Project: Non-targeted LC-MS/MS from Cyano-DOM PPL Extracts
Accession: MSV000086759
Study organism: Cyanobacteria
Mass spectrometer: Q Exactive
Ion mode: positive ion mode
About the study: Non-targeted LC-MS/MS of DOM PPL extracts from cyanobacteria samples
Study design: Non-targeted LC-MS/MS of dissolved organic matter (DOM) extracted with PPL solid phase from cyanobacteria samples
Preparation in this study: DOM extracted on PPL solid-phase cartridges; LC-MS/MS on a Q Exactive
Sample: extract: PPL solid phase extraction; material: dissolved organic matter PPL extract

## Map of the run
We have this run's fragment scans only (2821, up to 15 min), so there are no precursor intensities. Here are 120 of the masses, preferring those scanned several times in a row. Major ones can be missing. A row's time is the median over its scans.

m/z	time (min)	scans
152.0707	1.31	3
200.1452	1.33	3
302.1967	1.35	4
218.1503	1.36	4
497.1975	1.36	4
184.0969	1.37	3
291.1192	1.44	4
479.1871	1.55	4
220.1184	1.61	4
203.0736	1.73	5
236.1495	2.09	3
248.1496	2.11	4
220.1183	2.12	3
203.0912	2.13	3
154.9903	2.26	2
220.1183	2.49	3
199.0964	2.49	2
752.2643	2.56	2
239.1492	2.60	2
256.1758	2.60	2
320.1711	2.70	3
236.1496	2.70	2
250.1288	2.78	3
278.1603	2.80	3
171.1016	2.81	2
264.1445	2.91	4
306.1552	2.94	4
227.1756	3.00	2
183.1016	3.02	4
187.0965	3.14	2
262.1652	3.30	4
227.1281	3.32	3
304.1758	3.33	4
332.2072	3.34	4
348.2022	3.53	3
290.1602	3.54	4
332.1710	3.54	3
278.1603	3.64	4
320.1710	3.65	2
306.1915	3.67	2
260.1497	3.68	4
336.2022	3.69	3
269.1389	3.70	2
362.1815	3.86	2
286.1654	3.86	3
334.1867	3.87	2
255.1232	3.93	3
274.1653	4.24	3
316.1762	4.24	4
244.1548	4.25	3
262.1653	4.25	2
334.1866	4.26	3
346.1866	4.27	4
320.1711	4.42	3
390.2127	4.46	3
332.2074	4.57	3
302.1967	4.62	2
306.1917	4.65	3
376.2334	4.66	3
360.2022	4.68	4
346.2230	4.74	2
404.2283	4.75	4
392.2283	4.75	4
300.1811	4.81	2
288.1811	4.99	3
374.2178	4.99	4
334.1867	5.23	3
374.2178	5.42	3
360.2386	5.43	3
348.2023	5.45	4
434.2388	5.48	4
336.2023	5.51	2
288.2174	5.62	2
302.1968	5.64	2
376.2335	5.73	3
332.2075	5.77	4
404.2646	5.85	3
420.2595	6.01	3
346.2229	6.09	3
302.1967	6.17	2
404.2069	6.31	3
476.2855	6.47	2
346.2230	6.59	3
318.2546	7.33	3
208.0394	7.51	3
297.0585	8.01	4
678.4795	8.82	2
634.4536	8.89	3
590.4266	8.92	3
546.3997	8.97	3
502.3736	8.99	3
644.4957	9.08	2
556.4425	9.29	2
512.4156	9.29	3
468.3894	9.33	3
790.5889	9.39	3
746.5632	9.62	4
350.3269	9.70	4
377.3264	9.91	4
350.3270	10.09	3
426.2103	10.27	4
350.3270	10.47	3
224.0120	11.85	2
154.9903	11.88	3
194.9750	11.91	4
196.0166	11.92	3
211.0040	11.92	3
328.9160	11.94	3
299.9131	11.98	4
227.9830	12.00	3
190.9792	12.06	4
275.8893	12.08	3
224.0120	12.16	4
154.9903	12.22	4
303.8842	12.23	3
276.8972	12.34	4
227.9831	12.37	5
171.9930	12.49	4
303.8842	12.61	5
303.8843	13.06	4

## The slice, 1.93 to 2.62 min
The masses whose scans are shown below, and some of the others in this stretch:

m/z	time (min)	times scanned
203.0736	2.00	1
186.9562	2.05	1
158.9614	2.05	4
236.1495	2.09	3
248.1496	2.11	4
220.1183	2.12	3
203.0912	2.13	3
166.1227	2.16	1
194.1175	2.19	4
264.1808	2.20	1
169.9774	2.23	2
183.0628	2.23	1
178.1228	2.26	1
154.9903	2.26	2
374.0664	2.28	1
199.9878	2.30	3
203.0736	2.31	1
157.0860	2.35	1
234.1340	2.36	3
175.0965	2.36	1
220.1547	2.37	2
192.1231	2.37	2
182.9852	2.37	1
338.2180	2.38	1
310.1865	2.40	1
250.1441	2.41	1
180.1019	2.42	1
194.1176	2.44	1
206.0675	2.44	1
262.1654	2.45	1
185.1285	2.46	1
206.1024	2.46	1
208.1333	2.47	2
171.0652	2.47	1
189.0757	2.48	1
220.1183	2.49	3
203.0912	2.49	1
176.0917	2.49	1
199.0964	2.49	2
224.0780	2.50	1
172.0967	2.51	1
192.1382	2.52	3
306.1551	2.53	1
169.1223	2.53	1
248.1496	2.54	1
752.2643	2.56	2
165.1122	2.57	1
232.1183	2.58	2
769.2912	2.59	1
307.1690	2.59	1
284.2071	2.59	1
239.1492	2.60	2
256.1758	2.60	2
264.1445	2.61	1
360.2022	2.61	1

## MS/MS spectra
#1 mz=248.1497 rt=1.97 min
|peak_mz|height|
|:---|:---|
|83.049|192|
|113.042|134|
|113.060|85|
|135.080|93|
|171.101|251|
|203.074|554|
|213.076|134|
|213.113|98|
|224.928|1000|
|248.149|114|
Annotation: Best ion formula, uncertain: C11H22NO5+. This scan alone may not settle the call. Some main peaks are unassigned, so the spectrum may be mixed.

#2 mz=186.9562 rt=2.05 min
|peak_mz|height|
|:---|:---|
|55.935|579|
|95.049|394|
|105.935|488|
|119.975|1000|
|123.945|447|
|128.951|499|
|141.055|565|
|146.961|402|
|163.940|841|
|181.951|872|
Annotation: Reads as inorganic or metal-containing ion. Estimated probability 0.80.

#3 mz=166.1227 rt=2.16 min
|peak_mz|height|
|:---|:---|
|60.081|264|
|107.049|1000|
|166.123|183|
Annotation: The ion is C10H16NO+. Estimated probability 1.00.
Peaks:
- 60.081 C3H10N+
- 107.049 C7H7O+ (C3H9N lost)
- 166.123 precursor

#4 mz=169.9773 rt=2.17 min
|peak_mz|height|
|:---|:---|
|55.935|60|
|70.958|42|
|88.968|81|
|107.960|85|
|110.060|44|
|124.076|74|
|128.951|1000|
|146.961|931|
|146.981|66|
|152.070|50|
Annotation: Reads as inorganic or metal-containing ion. Estimated probability 0.80.

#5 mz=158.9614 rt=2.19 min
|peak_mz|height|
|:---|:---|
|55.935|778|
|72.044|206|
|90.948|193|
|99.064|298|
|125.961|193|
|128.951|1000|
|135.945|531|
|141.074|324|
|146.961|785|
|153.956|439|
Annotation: Reads as salt cluster ion. Estimated probability 0.80.

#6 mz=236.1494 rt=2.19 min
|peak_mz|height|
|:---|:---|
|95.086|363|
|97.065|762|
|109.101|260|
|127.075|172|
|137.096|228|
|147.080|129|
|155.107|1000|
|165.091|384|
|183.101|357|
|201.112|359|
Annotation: C10H22NO5+; most likely C10H18O5 as [M+NH4]+. No structure assigned. Estimated probability 0.99.
Peaks:
- 95.086 C7H11+
- 97.065 C6H9O+
- 109.101 C8H13+
- 127.075 C7H11O2+
- 137.096 C9H13O+
- 147.080 C10H11O+
- 155.107 C9H15O2+
- 165.091 C10H13O2+
- 183.101 C10H15O3+ (2 H2O + NH3 lost)
- 201.112 C10H17O4+ (H2O + NH3 lost)

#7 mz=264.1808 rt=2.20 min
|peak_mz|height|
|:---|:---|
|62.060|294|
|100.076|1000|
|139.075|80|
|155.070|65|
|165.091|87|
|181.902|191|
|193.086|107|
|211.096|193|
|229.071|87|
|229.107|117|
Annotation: Best ion formula, uncertain: C12H26NO5+. Estimated probability 0.64.
Peaks:
- 62.060 C2H8NO+
- 100.076 C5H10NO+
- 139.075 C8H11O2+
- 165.091 C10H13O2+

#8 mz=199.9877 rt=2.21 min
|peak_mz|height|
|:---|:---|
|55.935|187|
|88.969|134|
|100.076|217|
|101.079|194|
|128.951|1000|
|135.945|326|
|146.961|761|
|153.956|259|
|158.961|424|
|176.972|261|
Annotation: Reads as inorganic or metal-containing ion. Estimated probability 0.80.

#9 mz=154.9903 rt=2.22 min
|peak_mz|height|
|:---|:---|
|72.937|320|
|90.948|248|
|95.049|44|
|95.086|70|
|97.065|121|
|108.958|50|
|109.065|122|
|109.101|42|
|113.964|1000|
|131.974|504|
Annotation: Reads as inorganic or metal-containing ion. Estimated probability 0.80.

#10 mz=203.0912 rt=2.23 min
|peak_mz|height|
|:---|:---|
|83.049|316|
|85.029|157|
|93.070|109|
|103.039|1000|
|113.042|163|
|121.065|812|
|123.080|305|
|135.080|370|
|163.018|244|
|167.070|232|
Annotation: The ion is C9H15O5+. This ion alone may not settle the call. Estimated probability 0.91.
Peaks:
- 83.049 C5H7O+
- 85.029 C4H5O2+
- 93.070 C7H9+
- 103.039 C4H7O3+
- 121.065 C8H9O+
- 167.070 C9H11O3+ (2 H2O lost)

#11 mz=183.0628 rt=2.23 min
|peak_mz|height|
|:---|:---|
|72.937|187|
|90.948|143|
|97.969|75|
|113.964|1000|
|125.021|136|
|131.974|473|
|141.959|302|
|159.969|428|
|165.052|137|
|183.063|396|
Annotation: Best ion formula, uncertain: C7H12NaO4+. Some main peaks are unassigned, so the spectrum may be mixed.

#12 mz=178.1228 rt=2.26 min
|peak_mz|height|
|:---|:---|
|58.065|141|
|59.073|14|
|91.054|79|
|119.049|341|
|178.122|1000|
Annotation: The ion is C11H16NO+. Estimated probability 1.00. Class: Benzene and substituted derivatives.
Peaks:
- 58.065 C3H8N+
- 91.054 C7H7+ (C4H9NO lost)
- 119.049 C8H7O+ (C3H9N lost)
- 178.122 precursor
Structure candidates for C11H16NO [M]+, most likely first:
- (3-formylphenyl)methyl-trimethylazanium, C[N+](C)(C)Cc1cccc(C=O)c1 0.31
- (2-formylphenyl)methyl-trimethylazanium, C[N+](C)(C)Cc1ccccc1C=O 0.27
- trimethyl(phenacyl)azanium, C[N+](C)(C)CC(=O)c1ccccc1 0.16
- (4-formylphenyl)methyl-trimethylazanium, C[N+](C)(C)Cc1ccc(C=O)cc1 0.04
- not listed 0.22

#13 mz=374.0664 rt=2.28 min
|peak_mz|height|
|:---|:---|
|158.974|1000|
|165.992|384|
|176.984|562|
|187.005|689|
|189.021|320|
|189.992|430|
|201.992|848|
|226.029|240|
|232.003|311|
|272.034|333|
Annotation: Likely iron adduct ion: FeC14H22O8+. Estimated probability 0.81.

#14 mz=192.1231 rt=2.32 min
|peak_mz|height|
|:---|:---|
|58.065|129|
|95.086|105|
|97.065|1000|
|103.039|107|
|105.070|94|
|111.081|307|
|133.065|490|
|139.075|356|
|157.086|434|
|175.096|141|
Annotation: C8H18NO4+; most likely C8H14O4 as [M+NH4]+. No structure assigned. Estimated probability 0.94.
Peaks:
- 95.086 C7H11+
- 97.065 C6H9O+
- 103.039 C4H7O3+ (C4H11NO lost)
- 111.081 C7H11O+
- 139.075 C8H11O2+ (2 H2O + NH3 lost)
- 157.086 C8H13O3+ (H2O + NH3 lost)
- 175.096 C8H15O4+ (NH3 lost)

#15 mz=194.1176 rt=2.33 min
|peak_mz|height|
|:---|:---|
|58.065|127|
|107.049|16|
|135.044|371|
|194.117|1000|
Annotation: Tentatively (4-carboxyphenyl)methyl-trimethylazanium, C[N+](C)(C)Cc1ccc(C(=O)O)cc1 or a related isomer (C11H16NO2, [M]+). Estimated probability 0.52.
Peaks:
- 58.065 C3H8N+
- 107.049 C7H7O+ (C4H9NO lost)
- 135.044 C8H7O2+ (C3H9N lost)
- 194.117 precursor
Structure candidates for C11H16NO2 [M]+, most likely first:
- (4-carboxyphenyl)methyl-trimethylazanium, C[N+](C)(C)Cc1ccc(C(=O)O)cc1 0.35
- (3-carboxyphenyl)methyl-trimethylazanium, C[N+](C)(C)Cc1cccc(C(=O)O)c1 0.06
- not listed 0.59

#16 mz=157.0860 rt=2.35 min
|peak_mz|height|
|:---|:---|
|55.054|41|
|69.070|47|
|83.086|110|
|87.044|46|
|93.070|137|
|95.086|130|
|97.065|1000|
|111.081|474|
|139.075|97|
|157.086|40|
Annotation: Elutes with scan 14, and together they fit one molecule, C8H14O4, as [M+NH4]+ there and [M+H-H2O]+ here. The ion is then C8H13O3+.
Peaks:
- 55.054 C4H7+
- 69.070 C5H9+ (C3H4O3 lost)
- 83.086 C6H11+ (C2H2O3 lost)
- 87.044 C4H7O2+ (C4H6O lost)
- 93.070 C7H9+ (CH2O2 + H2O lost)
- 95.086 C7H11+ (CH2O3 lost)
- 97.065 C6H9O+ (C2H4O2 lost)
- 111.081 C7H11O+ (CH2O2 lost)
- 139.075 C8H11O2+ (H2O lost)
- 157.086 precursor

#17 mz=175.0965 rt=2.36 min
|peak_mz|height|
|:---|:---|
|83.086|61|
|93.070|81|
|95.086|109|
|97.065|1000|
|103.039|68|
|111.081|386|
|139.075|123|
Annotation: Elutes with scan 14, and the two masses fit one molecule, C8H14O4, as [M+NH4]+ there and [M+H]+ here. So this ion is probably C8H15O4+.
Peaks:
- 83.086 C6H11+ (C2H4O4 lost)
- 93.070 C7H9+
- 95.086 C7H11+ (CH4O4 lost)
- 97.065 C6H9O+ (C2H6O3 lost)
- 103.039 C4H7O3+ (C4H8O lost)
- 111.081 C7H11O+ (CH2O2 + H2O lost)
- 139.075 C8H11O2+ (2 H2O lost)

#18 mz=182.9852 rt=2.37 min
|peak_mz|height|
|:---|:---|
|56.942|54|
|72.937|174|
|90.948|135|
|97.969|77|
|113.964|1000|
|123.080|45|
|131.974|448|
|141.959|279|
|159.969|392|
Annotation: Reads as inorganic or metal-containing ion. Estimated probability 0.80.

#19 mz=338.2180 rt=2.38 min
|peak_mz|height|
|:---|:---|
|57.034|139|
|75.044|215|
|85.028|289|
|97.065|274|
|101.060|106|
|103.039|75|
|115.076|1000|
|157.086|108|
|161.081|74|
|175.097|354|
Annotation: C15H32NO7+; most likely C15H28O7 as [M+NH4]+. No structure assigned. Estimated probability 0.96.
Peaks:
- 57.034 C3H5O+
- 75.044 C3H7O2+
- 85.028 C4H5O2+
- 97.065 C6H9O+
- 101.060 C5H9O2+
- 103.039 C4H7O3+
- 115.076 C6H11O2+
- 157.086 C8H13O3+
- 161.081 C7H13O4+
- 175.097 C8H15O4+

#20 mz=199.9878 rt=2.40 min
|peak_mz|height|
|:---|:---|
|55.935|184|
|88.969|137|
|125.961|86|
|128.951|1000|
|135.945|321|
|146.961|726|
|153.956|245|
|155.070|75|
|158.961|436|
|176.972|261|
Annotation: Reads as inorganic or metal-containing ion. Estimated probability 0.80.

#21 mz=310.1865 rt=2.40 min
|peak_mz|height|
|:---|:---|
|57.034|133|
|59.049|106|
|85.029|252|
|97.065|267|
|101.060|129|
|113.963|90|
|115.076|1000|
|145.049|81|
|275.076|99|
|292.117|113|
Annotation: C13H28NO7+; most likely C13H24O7 as [M+NH4]+. No structure assigned. Estimated probability 0.93.
Peaks:
- 57.034 C3H5O+
- 59.049 C3H7O+
- 85.029 C4H5O2+
- 97.065 C6H9O+
- 101.060 C5H9O2+
- 115.076 C6H11O2+
- 145.049 C6H9O4+
Structure candidates for C13H24O7 [M+NH4]+, most likely first:
- COC1CC(OC2C(O)CC(O)OC2C)OC(C)C1O 0.08
- COC1C(O)C(C)OC(OC2CCC(O)C(C)O2)C1O (in silico) 0.06
- COC1OC(C)C(O)C(OC2CCC(O)C(C)O2)C1O 0.05
- COC1C(O)OC(C)C(O)C1OC1CCC(O)C(C)O1 (in silico) 0.03
- not listed 0.78

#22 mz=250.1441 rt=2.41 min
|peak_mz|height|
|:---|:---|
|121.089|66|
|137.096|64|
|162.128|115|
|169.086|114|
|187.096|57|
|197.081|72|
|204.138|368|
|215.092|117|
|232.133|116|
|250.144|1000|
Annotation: The ion is C14H20NO3+. Estimated probability 0.98.
Peaks:
- 121.089 C8H11N+•
- 137.096 C9H13O+
- 162.128 C11H16N+ (C3H4O3 lost)
- 169.086 C9H13O3+ (C5H7N lost)
- 204.138 C13H18NO+ (CH2O2 lost)
- 232.133 C14H18NO2+ (H2O lost)
- 250.144 precursor

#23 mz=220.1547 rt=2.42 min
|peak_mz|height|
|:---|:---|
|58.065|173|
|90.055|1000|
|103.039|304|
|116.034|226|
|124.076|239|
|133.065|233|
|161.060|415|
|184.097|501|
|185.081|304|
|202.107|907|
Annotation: C10H22NO4+; most likely C10H22NO4 as [M]+. No structure assigned. This scan alone may not settle the call. Estimated probability 0.71.
Peaks:
- 58.065 C3H8N+
- 90.055 C3H8NO2+
- 103.039 C4H7O3+
- 116.034 C4H6NO3+
- 124.076 C7H10NO+

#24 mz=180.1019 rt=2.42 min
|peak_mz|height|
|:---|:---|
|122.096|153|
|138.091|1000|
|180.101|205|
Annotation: C10H14NO2+; most likely C10H13NO2 as [M+H]+. No structure assigned. Estimated probability 0.75.
Peaks:
- 122.096 C8H12N+ (C2H2O2 lost)
- 138.091 C8H12NO+ (C2H2O lost)
- 180.101 precursor

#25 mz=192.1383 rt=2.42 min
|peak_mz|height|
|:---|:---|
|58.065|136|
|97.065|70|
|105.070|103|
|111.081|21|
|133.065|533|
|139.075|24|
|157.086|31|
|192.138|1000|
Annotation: The ion is C12H18NO+. Estimated probability 0.98.
Peaks:
- 58.065 C3H8N+
- 97.065 C6H9O+ (C6H9N lost)
- 105.070 C8H9+ (C4H9NO lost)
- 111.081 C7H11O+ (C5H7N lost)
- 133.065 C9H9O+ (C3H9N lost)
- 192.138 precursor
Structure candidates for C12H18NO [M]+, most likely first:
- (4-acetylphenyl)methyl-trimethylazanium, CC(=O)c1ccc(C[N+](C)(C)C)cc1 0.40
- trimethyl-(2-oxo-1-phenylpropyl)azanium, CC(=O)C(c1ccccc1)[N+](C)(C)C 0.04
- not listed 0.56

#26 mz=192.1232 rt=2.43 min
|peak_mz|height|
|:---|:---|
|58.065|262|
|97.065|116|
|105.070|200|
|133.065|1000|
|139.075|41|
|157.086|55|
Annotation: The ion is C8H18NO4+.

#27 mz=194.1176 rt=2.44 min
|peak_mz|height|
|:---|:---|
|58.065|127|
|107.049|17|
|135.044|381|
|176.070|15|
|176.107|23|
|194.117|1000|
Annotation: Tentatively (4-carboxyphenyl)methyl-trimethylazanium, C[N+](C)(C)Cc1ccc(C(=O)O)cc1 or a related isomer (C11H16NO2, [M]+). Estimated probability 0.52.
Peaks:
- 58.065 C3H8N+
- 107.049 C7H7O+ (C4H9NO lost)
- 135.044 C8H7O2+ (C3H9N lost)
- 176.107 C11H14NO+ (H2O lost)
- 194.117 precursor
Structure candidates for C11H16NO2 [M]+, most likely first:
- (4-carboxyphenyl)methyl-trimethylazanium, C[N+](C)(C)Cc1ccc(C(=O)O)cc1 0.35
- (3-carboxyphenyl)methyl-trimethylazanium, C[N+](C)(C)Cc1cccc(C(=O)O)c1 0.06
- not listed 0.59

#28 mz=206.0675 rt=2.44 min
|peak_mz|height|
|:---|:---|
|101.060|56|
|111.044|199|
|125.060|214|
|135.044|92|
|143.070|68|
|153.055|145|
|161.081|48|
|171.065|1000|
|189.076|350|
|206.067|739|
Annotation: Best ion formula, uncertain: C8H8N5O2+. Possibly formed in the source. Some main peaks are unassigned, so the spectrum may be mixed.

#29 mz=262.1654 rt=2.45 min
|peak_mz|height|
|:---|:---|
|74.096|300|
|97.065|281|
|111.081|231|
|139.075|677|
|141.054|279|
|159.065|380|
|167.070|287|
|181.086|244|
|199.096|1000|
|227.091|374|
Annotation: Best ion formula, uncertain: C12H24NO5+. Estimated probability 0.83.
Peaks:
- 97.065 C6H9O+
- 111.081 C7H11O+
- 139.075 C8H11O2+
- 141.054 C7H9O3+
- 159.065 C7H11O4+
- 167.070 C9H11O3+
- 181.086 C10H13O3+
- 199.096 C10H15O4+

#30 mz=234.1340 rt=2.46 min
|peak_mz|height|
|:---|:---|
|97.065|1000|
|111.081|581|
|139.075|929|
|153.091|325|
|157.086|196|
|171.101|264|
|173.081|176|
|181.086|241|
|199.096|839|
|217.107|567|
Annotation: The ion is C10H20NO5+. Estimated probability 1.00.
Peaks:
- 97.065 C6H9O+
- 111.081 C7H11O+
- 139.075 C8H11O2+
- 153.091 C9H13O2+
- 157.086 C8H13O3+ (C2H7NO2 lost)
- 171.101 C9H15O3+ (CH5NO2 lost)
- 173.081 C8H13O4+ (C2H7NO lost)
- 181.086 C10H13O3+ (2 H2O + NH3 lost)
- 199.096 C10H15O4+ (H2O + NH3 lost)
- 217.107 C10H17O5+ (NH3 lost)

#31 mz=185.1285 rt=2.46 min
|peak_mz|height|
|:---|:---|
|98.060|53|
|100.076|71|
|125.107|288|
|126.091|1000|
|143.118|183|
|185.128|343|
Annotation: The ion is C9H17N2O2+. Estimated probability 1.00.
Peaks:
- 98.060 C5H8NO+ (C4H9NO lost)
- 100.076 C5H10NO+ (C4H7NO lost)
- 125.107 C7H13N2+ (C2H4O2 lost)
- 126.091 C7H12NO+ (C2H5NO lost)
- 143.118 C7H15N2O+ (C2H2O lost)
- 185.128 precursor

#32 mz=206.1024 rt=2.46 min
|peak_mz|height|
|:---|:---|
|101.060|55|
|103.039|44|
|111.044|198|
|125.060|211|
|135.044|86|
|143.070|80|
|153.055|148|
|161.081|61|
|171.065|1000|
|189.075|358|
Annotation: C8H16NO5+; most likely C8H12O5 as [M+NH4]+. No structure assigned. Estimated probability 0.95.
Peaks:
- 101.060 C5H9O2+
- 103.039 C4H7O3+
- 111.044 C6H7O2+
- 125.060 C7H9O2+
- 135.044 C8H7O2+
- 143.070 C7H11O3+ (CH5NO2 lost)
- 153.055 C8H9O3+ (2 H2O + NH3 lost)
- 161.081 C7H13O4+ (CH3NO lost)
- 171.065 C8H11O4+ (H2O + NH3 lost)
- 189.075 C8H13O5+ (NH3 lost)

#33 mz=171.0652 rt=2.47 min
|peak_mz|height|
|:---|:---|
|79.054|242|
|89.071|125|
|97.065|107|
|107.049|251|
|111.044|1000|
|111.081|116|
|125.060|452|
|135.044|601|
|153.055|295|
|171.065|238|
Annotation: Comes out with scan 32, and together they fit one molecule, C8H12O5, as [M+NH4]+ there and [M+H-H2O]+ here. That would make the ion C8H11O4+.
Peaks:
- 79.054 C6H7+ (C2H4O4 lost)
- 97.065 C6H9O+ (C2H2O3 lost)
- 107.049 C7H7O+ (CH2O2 + H2O lost)
- 111.044 C6H7O2+ (C2H4O2 lost)
- 125.060 C7H9O2+ (CH2O2 lost)
- 135.044 C8H7O2+ (2 H2O lost)
- 153.055 C8H9O3+ (H2O lost)
- 171.065 precursor

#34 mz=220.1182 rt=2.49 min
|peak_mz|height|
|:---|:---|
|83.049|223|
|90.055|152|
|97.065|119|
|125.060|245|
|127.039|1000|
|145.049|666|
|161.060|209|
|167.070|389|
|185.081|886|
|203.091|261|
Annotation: Tentatively pantothenic acid, CC(C)(CO)C(O)C(=O)NCCC(=O)O or a related isomer (C9H17NO5, [M+H]+). Estimated probability 0.68.
Peaks:
- 83.049 C5H7O+
- 90.055 C3H8NO2+
- 97.065 C6H9O+
- 125.060 C7H9O2+
- 127.039 C6H7O3+
- 145.049 C6H9O4+ (C3H9NO lost)
- 167.070 C9H11O3+ (2 H2O + NH3 lost)
- 185.081 C9H13O4+ (H2O + NH3 lost)
- 203.091 C9H15O5+ (NH3 lost)
Structure candidates for C9H17NO5 [M+H]+, most likely first:
- pantothenic acid, CC(C)(CO)C(O)C(=O)NCCC(=O)O 0.36
- CC(C)(CO)C(O)C(=O)OCCC(N)=O 0.03
- not listed 0.61

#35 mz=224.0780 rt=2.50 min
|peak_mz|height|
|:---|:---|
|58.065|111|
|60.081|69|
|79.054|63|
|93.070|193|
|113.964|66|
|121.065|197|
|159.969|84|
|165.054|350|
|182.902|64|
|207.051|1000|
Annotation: Best ion formula, uncertain: C8H10N5O3+. This ion alone may not settle the call. Estimated probability 0.59.
Peaks:
- 207.051 C8H7N4O3+ (NH3 lost)

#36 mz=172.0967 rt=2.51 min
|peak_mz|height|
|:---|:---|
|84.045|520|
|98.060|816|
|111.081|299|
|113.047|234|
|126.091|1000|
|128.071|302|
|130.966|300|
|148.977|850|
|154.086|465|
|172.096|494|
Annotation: Best ion formula, uncertain: C8H14NO3+. Estimated probability 0.71.
Peaks:
- 84.045 C4H6NO+ (C4H8O2 lost)
- 98.060 C5H8NO+ (C3H6O2 lost)
- 111.081 C7H11O+ (CH3NO2 lost)
- 126.091 C7H12NO+ (CH2O2 lost)
- 128.071 C6H10NO2+ (C2H4O lost)
- 154.086 C8H12NO2+ (H2O lost)
- 172.096 precursor

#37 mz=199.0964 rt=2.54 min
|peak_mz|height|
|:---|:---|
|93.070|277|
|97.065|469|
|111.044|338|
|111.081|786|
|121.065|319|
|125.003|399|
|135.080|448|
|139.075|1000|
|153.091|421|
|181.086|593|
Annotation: C10H15O4+; most likely C10H14O4 as [M+H]+. No structure assigned. Estimated probability 0.76.
Peaks:
- 93.070 C7H9+
- 97.065 C6H9O+
- 111.044 C6H7O2+ (C4H8O2 lost)
- 111.081 C7H11O+ (C3H4O3 lost)
- 121.065 C8H9O+ (C2H6O3 lost)
- 135.080 C9H11O+ (CH2O2 + H2O lost)
- 139.075 C8H11O2+ (C2H4O2 lost)
- 153.091 C9H13O2+ (CH2O2 lost)
- 181.086 C10H13O3+ (H2O lost)

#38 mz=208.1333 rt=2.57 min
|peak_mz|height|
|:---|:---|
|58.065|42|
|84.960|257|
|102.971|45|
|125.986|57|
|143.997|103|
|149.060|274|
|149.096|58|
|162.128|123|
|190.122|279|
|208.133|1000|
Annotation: The ion is C12H18NO2+. This scan alone may not settle the call. Estimated probability 0.97.
Peaks:
- 58.065 C3H8N+
- 149.060 C9H9O2+ (C3H9N lost)
- 149.096 C10H13O+ (C2H5NO lost)
- 162.128 C11H16N+ (CH2O2 lost)
- 190.122 C12H16NO+ (H2O lost)
- 208.133 precursor

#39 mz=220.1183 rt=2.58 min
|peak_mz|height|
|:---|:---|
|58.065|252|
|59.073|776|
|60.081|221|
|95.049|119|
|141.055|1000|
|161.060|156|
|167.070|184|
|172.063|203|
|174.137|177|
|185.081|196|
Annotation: C9H18NO5+; most likely C9H17NO5 as [M+H]+. No structure assigned. Estimated probability 0.71.
Peaks:
- 58.065 C3H8N+
- 60.081 C3H10N+
- 95.049 C6H7O+
- 141.055 C7H9O3+
- 167.070 C9H11O3+ (2 H2O + NH3 lost)
- 185.081 C9H13O4+ (H2O + NH3 lost)
Structure candidates for C9H17NO5 [M+H]+, most likely first:
- pantothenic acid, CC(C)(CO)C(O)C(=O)NCCC(=O)O 0.24
- not listed 0.76

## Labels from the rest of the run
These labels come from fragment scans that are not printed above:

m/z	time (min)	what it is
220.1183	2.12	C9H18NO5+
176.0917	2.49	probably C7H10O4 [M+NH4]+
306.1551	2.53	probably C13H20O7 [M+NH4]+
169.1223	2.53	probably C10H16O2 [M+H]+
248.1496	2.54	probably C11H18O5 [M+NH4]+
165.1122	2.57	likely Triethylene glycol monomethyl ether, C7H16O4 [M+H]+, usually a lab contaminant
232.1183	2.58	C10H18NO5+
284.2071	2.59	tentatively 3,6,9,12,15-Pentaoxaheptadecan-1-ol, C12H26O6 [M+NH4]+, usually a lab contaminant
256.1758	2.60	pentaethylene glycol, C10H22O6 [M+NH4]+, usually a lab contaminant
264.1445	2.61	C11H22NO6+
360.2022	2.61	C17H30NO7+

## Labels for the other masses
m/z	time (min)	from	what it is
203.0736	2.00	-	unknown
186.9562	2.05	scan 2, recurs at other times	probably an inorganic or metal-containing ion (perhaps background, or a peak's tail)
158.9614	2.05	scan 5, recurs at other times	probably a salt cluster ion (perhaps background, or a peak's tail)
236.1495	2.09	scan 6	probably C10H18O5 [M+NH4]+
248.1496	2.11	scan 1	tentatively C11H22NO5+ (the spectrum may be mixed)
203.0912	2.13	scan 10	probably C9H15O5+
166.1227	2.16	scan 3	C10H16NO+
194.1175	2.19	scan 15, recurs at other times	tentatively (4-carboxyphenyl)methyl-trimethylazanium or an isomer, C11H16NO2 [M]+, usually a lab contaminant (perhaps background, or a peak's tail)
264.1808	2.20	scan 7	tentatively C12H26NO5+
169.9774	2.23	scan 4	probably an inorganic or metal-containing ion
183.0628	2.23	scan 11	tentatively C7H12NaO4+ (the spectrum may be mixed)
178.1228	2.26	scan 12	C11H16NO+
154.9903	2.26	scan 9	probably an inorganic or metal-containing ion
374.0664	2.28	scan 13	probably an iron adduct ion
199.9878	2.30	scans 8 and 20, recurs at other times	probably an inorganic or metal-containing ion (perhaps background, or a peak's tail)
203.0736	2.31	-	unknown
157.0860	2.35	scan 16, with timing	probably [M+H-H2O]+ of the molecule that gives 192.1231 (C8H14O4)
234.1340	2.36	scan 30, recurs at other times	C10H20NO5+ (perhaps background, or a peak's tail)
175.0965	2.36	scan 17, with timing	probably [M+H]+ of the molecule that gives 192.1231 (C8H14O4)
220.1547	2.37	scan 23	probably C10H22NO4 [M]+
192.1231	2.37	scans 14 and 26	probably C8H14O4 [M+NH4]+
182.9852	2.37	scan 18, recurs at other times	probably an inorganic or metal-containing ion (perhaps background, or a peak's tail)
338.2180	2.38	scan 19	probably C15H28O7 [M+NH4]+
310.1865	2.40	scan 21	probably C13H24O7 [M+NH4]+
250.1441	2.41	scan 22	C14H20NO3+
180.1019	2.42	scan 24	probably C10H13NO2 [M+H]+
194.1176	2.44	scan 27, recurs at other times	tentatively (4-carboxyphenyl)methyl-trimethylazanium or an isomer, C11H16NO2 [M]+, usually a lab contaminant (perhaps background, or a peak's tail)
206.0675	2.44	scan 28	tentatively C8H8N5O2+ (the spectrum may be mixed)
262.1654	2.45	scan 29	tentatively C12H24NO5+
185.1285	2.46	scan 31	C9H17N2O2+
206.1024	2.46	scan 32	probably C8H12O5 [M+NH4]+
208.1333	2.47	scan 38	probably C12H18NO2+
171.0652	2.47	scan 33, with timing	probably [M+H-H2O]+ of the molecule that gives 206.1024 (C8H12O5)
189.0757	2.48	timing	probably [M+H]+ of the molecule that gives 206.1024 (C8H12O5)
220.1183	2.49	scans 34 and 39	tentatively pantothenic acid or an isomer, C9H17NO5 [M+H]+
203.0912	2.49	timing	probably [M+H-NH3]+ of the molecule that gives 220.1183 (tentatively pantothenic acid or an isomer)
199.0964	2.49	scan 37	probably C10H14O4 [M+H]+
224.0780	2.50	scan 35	tentatively C8H10N5O3+
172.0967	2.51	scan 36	tentatively C8H14NO3+
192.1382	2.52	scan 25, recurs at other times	C12H18NO+ (perhaps background, or a peak's tail)
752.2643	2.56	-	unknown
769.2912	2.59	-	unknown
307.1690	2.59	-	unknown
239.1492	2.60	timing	probably [M+H]+ of the molecule that gives 256.1758 (pentaethylene glycol), usually a lab contaminant

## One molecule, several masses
- At 2.37 min, 3 masses probably come from one molecule, C8H14O4: 192.1231 [M+NH4]+, 175.0965 [M+H]+ and 157.0860 [M+H-H2O]+.
- At 2.46 min, 3 masses probably come from one molecule, C8H12O5: 206.1024 [M+NH4]+, 189.0757 [M+H]+ and 171.0652 [M+H-H2O]+.
- At 2.49 min, 2 masses probably come from one molecule, tentatively pantothenic acid or an isomer (C9H17NO5): 220.1183 [M+H]+ and 203.0912 [M+H-NH3]+.
- At 2.60 min, 2 masses probably come from one molecule, pentaethylene glycol (C10H22O6), usually a lab contaminant: 256.1758 [M+NH4]+ and 239.1492 [M+H]+.